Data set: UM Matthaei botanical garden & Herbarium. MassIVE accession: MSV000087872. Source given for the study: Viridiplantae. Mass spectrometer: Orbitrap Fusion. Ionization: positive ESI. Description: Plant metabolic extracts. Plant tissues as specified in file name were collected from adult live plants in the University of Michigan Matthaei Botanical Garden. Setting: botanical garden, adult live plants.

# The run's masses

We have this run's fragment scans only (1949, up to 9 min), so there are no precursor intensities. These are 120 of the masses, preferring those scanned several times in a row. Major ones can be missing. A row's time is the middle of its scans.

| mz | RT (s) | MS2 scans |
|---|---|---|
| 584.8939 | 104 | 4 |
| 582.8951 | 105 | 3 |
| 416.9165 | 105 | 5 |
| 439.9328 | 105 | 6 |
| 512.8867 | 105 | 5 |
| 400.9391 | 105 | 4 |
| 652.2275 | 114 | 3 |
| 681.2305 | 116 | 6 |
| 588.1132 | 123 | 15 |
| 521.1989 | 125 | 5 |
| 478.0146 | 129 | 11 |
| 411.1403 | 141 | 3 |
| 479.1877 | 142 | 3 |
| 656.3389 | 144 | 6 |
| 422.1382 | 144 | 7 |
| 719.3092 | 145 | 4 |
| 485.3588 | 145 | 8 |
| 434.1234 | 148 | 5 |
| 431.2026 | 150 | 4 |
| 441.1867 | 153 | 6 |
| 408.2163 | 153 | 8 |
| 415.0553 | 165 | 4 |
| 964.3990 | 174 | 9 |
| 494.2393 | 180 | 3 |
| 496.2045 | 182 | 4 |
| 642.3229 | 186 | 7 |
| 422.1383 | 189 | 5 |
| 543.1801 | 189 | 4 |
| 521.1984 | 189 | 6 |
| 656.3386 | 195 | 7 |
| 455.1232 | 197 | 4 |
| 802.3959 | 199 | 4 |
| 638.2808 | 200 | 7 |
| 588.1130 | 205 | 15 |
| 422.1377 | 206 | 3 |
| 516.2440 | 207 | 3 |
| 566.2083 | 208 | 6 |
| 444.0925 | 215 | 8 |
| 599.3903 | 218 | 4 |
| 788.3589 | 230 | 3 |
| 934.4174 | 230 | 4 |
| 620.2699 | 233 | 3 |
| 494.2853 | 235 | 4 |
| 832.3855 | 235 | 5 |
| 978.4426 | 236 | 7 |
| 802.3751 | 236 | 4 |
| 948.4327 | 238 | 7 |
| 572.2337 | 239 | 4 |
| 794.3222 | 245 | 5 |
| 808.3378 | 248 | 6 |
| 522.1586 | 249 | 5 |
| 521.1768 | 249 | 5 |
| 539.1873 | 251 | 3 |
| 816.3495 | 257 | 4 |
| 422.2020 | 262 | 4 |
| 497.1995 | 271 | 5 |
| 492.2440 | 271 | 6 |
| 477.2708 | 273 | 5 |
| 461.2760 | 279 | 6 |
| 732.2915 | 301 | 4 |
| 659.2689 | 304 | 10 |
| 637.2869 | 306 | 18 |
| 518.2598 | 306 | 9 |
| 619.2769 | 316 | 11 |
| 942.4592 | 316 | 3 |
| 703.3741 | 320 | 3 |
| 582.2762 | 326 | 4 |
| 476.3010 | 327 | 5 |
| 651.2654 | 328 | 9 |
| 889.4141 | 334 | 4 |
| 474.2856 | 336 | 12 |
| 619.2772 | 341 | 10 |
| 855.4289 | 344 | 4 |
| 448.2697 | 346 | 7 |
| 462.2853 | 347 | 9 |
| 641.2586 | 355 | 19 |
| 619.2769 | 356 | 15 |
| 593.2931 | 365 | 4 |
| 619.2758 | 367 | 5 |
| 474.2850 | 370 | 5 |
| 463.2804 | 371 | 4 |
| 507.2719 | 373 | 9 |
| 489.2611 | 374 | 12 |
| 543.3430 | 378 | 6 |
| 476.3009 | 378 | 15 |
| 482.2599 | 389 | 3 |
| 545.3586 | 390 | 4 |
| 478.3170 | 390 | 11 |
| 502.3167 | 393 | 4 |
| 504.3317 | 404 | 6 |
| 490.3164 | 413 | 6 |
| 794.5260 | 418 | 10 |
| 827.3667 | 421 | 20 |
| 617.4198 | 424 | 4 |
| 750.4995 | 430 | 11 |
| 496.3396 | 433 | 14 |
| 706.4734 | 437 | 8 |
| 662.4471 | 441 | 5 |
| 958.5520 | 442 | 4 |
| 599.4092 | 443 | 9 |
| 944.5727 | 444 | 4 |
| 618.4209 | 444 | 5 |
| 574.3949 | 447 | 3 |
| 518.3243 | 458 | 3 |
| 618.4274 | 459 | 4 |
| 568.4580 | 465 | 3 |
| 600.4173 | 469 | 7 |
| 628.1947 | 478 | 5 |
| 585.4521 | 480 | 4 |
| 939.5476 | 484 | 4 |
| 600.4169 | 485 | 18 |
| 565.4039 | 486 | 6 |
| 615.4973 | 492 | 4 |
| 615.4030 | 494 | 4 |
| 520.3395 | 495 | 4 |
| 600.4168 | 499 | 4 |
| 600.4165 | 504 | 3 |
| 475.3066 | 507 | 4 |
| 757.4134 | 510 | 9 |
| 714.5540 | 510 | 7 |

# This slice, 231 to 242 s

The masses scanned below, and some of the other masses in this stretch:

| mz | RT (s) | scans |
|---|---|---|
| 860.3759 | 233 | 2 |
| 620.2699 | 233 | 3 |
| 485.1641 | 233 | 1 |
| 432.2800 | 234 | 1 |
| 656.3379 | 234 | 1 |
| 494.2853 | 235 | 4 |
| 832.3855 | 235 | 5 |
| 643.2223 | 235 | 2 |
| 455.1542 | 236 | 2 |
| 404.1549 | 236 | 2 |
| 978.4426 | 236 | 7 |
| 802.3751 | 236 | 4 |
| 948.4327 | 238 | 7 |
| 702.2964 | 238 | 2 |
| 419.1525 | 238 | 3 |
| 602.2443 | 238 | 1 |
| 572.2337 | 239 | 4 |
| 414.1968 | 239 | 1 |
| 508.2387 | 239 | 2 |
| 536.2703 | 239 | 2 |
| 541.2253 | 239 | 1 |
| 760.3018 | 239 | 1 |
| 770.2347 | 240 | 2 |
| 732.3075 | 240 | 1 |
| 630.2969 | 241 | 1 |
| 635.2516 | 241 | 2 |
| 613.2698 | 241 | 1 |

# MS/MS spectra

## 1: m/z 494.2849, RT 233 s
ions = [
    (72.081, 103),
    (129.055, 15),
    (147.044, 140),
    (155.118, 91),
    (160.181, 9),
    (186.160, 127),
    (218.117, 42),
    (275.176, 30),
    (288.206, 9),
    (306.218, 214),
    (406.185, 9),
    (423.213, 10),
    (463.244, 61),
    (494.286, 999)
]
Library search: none. Candidate ion formulas, none certain: C25H40N3O7+ 0.12. Losses from the precursor: CH5N to 463.244. By mass alone: 155.118 C8H15N2O+, 129.055 C6H9O3+.

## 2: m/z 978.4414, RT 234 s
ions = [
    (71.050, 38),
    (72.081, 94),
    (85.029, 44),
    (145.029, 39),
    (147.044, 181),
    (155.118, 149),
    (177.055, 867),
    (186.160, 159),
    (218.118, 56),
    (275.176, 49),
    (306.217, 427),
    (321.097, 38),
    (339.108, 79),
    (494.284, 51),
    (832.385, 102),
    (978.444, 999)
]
Peaks explained: 306.217 C17H28N3O2+, 177.055 C10H9O3+, 147.044 C9H7O2+. Tentative composition C47H68N3O19+. Confidence 0.53.

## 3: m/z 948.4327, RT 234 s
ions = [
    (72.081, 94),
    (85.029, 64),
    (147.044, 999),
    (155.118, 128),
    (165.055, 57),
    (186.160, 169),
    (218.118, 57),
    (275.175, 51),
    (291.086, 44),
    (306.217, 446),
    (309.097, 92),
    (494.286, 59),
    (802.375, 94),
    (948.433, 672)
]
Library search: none. No formula scored well. By mass alone: 155.118 C8H15N2O+, 85.029 C4H5O2+.

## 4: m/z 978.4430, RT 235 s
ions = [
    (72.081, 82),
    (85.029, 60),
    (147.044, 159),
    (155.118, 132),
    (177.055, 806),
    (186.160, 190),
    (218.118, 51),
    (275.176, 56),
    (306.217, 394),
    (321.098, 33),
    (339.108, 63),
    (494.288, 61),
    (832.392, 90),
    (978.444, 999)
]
Tentative composition C47H68N3O19+. Confidence 0.53.

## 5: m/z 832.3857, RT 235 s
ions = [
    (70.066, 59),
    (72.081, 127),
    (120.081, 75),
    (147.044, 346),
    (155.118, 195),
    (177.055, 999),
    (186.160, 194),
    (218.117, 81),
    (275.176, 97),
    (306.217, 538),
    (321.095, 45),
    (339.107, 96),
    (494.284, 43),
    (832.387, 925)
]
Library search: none. No formula scored well. By mass alone: 155.118 C8H15N2O+, 120.081 C8H10N+.

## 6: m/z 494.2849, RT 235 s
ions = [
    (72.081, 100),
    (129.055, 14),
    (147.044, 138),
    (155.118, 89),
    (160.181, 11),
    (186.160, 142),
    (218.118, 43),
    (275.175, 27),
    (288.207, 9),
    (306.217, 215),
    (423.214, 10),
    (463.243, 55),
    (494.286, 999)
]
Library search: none. Candidate ion formulas, none certain: C25H40N3O7+ 0.10. Losses from the precursor: CH5N to 463.243. By mass alone: 155.118 C8H15N2O+, 129.055 C6H9O3+.

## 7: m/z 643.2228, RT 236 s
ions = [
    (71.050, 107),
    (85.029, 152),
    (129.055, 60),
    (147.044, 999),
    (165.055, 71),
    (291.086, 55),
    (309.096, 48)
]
Tentative composition C29H39O16+. Another ion of the same compound would help confirm this. Confidence 0.71.

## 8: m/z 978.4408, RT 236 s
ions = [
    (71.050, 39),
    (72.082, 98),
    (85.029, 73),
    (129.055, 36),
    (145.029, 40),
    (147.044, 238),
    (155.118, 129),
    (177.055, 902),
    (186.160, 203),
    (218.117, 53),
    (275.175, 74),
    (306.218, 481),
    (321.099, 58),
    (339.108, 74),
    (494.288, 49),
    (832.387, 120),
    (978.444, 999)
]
Peaks explained: 832.387 C41H58N3O15+, 306.218 C17H28N3O2+, 186.160 C9H20N3O+, 177.055 C10H9O3+, 155.118 C8H15N2O+, 147.044 C9H7O2+. Tentative composition C47H68N3O19+. Confidence 0.53.

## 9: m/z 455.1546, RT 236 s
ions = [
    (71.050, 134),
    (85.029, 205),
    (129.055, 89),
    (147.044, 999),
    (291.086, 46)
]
Fragment formulas: 291.086 C15H15O6+, 147.044 C9H7O2+, 129.055 C6H9O3+, 85.029 C4H5O2+, 71.050 C4H7O+. The ion is C21H27O11+. Confidence 1.00.

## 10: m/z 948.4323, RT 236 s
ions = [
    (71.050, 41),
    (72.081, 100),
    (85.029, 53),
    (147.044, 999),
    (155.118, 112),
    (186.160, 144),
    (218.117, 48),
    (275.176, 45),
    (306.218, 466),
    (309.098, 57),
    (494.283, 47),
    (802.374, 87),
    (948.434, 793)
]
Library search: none. No formula scored well. By mass alone: 155.118 C8H15N2O+, 85.029 C4H5O2+.

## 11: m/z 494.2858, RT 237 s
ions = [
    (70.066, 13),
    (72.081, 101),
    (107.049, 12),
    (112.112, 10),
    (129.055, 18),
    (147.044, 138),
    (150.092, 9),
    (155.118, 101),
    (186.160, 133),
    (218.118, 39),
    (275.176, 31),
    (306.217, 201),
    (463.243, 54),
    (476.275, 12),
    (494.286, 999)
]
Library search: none. Candidate ion formulas, none certain: C25H40N3O7+ 0.54. Top candidate: [M+H]+ of C25H39N3O7. Assuming C25H40N3O7+: fragments: 306.217 C17H28N3O2+, 186.160 C9H20N3O+, 147.044 C9H7O2+.

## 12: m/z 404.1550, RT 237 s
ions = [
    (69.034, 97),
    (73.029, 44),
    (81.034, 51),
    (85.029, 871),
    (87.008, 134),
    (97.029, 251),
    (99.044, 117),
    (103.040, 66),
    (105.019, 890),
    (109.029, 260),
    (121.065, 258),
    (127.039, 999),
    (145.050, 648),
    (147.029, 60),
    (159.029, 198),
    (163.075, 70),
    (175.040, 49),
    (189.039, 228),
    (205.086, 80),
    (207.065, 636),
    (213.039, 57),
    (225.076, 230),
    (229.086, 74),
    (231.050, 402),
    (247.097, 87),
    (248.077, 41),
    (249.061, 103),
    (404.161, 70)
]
Fragment formulas: 145.050 C6H9O4+, 127.039 C6H7O3+, 105.019 C3H5O4+, 85.029 C4H5O2+. [M+NH4]+ of C17H22O10; a weak lead is O=C(O)CC(=O)OCC1OC(OCCc2ccc(O)cc2)C(O)C(O)C1O or something close to it. Confidence 0.51.
Ranked candidates for C17H22O10 [M+NH4]+:
  O=C(O)CC(=O)OCC1OC(OCCc2ccc(O)cc2)C(O)C(O)C1O (0.23)
  O=C(O)CC(=O)OCC1OC(Oc2ccc(CCO)cc2)C(O)C(O)C1O (in silico) (0.04)
  none of these (0.73)

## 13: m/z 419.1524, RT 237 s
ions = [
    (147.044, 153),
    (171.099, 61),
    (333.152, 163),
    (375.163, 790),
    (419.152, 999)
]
Fragment formulas: 375.163 C15H28NaO9+, 333.152 C13H26NaO8+, 171.099 C7H16NaO3+, 147.044 C9H7O2+. Likely formula C16H28O11 ([M+Na]+, ion C16H28NaO11+). Confidence 0.84.

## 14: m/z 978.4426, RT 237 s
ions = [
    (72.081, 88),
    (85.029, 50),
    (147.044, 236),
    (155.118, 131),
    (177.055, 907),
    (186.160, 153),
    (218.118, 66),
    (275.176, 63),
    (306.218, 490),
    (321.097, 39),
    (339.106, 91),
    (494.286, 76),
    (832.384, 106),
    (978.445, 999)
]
Assigned product ions: 306.218 C17H28N3O2+, 186.160 C9H20N3O+, 177.055 C10H9O3+, 155.118 C8H15N2O+, 147.044 C9H7O2+, 72.081 C4H10N+. Tentative composition C47H68N3O19+. Confidence 0.53.

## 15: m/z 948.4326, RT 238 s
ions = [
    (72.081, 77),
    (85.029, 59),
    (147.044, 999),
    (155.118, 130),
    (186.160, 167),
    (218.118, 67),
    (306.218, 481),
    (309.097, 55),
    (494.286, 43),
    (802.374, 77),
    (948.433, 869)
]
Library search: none. No formula scored well. By mass alone: 155.118 C8H15N2O+, 85.029 C4H5O2+.

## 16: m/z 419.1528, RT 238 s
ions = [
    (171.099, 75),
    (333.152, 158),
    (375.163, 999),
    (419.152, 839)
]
Assigned ions: 375.163 C15H28NaO9+, 333.152 C13H26NaO8+, 171.099 C7H16NaO3+. Likely formula C16H28O11 ([M+Na]+, ion C16H28NaO11+). Confidence 0.85.

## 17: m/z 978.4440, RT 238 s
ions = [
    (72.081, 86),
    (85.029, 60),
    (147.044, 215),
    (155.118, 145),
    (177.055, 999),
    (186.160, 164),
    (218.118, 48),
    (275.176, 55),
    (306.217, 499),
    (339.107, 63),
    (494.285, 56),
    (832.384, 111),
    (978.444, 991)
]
Fragments: 306.217 C17H28N3O2+, 177.055 C10H9O3+. Tentative composition C47H68N3O19+. Confidence 0.53.

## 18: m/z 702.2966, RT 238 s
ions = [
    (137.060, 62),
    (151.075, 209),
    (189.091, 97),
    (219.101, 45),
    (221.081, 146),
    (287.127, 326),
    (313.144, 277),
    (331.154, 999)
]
Assigned ions: 331.154 C19H23O5+, 313.144 C19H21O4+, 287.127 C17H19O4+, 221.081 C12H13O4+, 189.091 C12H13O2+, 151.075 C9H11O2+. Likely formula C32H44O16 ([M+NH4]+, ion C32H48NO16+). Confidence 0.97. Class: 2-arylbenzofuran flavonoids.

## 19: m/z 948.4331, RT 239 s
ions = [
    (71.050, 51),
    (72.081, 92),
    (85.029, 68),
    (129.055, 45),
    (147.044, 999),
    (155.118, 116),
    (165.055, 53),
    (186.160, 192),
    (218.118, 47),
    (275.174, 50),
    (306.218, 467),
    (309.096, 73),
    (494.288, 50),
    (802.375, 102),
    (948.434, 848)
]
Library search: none. No formula scored well. Losses from the precursor: C6H10O4 to 802.375. By mass alone: 155.118 C8H15N2O+.

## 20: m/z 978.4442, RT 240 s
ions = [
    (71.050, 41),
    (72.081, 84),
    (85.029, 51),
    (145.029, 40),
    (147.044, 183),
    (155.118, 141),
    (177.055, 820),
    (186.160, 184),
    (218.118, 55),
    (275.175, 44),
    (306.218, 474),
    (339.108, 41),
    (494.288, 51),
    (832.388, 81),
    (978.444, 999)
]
Assigned ions: 306.218 C17H28N3O2+, 186.160 C9H20N3O+, 177.055 C10H9O3+, 147.044 C9H7O2+. Tentative composition C47H68N3O19+. Confidence 0.53.

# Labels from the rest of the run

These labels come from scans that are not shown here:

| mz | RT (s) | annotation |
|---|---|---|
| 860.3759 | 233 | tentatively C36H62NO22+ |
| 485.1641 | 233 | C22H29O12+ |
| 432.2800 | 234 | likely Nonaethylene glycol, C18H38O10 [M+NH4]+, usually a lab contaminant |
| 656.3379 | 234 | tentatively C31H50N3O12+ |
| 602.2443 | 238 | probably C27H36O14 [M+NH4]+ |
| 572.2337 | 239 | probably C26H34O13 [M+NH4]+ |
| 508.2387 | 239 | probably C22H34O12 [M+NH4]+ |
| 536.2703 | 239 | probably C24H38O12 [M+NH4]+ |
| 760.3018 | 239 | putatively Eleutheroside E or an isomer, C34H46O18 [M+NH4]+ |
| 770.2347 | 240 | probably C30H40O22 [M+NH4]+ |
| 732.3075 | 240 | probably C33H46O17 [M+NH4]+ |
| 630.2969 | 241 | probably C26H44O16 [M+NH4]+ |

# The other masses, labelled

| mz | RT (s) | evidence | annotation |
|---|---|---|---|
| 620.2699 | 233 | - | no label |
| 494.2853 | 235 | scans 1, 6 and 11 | no label |
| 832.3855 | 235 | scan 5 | no label |
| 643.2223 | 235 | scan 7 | tentatively C29H39O16+ |
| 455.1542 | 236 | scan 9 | C21H27O11+ |
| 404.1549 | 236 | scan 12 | tentatively O=C(O)CC(=O)OCC1OC(OCCc2ccc(O)cc2)C(O)C(O)C1O or an isomer, C17H22O10 [M+NH4]+ |
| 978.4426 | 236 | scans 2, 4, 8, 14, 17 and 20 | tentatively C47H68N3O19+ |
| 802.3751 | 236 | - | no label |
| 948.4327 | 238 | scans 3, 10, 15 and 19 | no label |
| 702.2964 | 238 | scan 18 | probably C32H44O16 [M+NH4]+ |
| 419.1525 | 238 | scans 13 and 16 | probably C16H28O11 [M+Na]+ |
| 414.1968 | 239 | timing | probably [M+NH4]+ of the molecule that gives 419.1525 (C16H28O11) |
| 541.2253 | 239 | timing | probably [M+Na]+ of the molecule that gives 536.2703 (C24H38O12) |
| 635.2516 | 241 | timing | probably [M+Na]+ of the molecule that gives 630.2969 (C26H44O16) |
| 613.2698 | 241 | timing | probably [M+H]+ of the molecule that gives 630.2969 (C26H44O16) |

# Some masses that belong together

- At 238 s, 2 masses probably come from one molecule, C16H28O11: 419.1525 [M+Na]+ and 414.1968 [M+NH4]+.
- At 239 s, 2 masses probably come from one molecule, C24H38O12: 536.2703 [M+NH4]+ and 541.2253 [M+Na]+.
- At 241 s, 3 masses probably come from one molecule, C26H44O16: 630.2969 [M+NH4]+, 613.2698 [M+H]+ and 635.2516 [M+Na]+.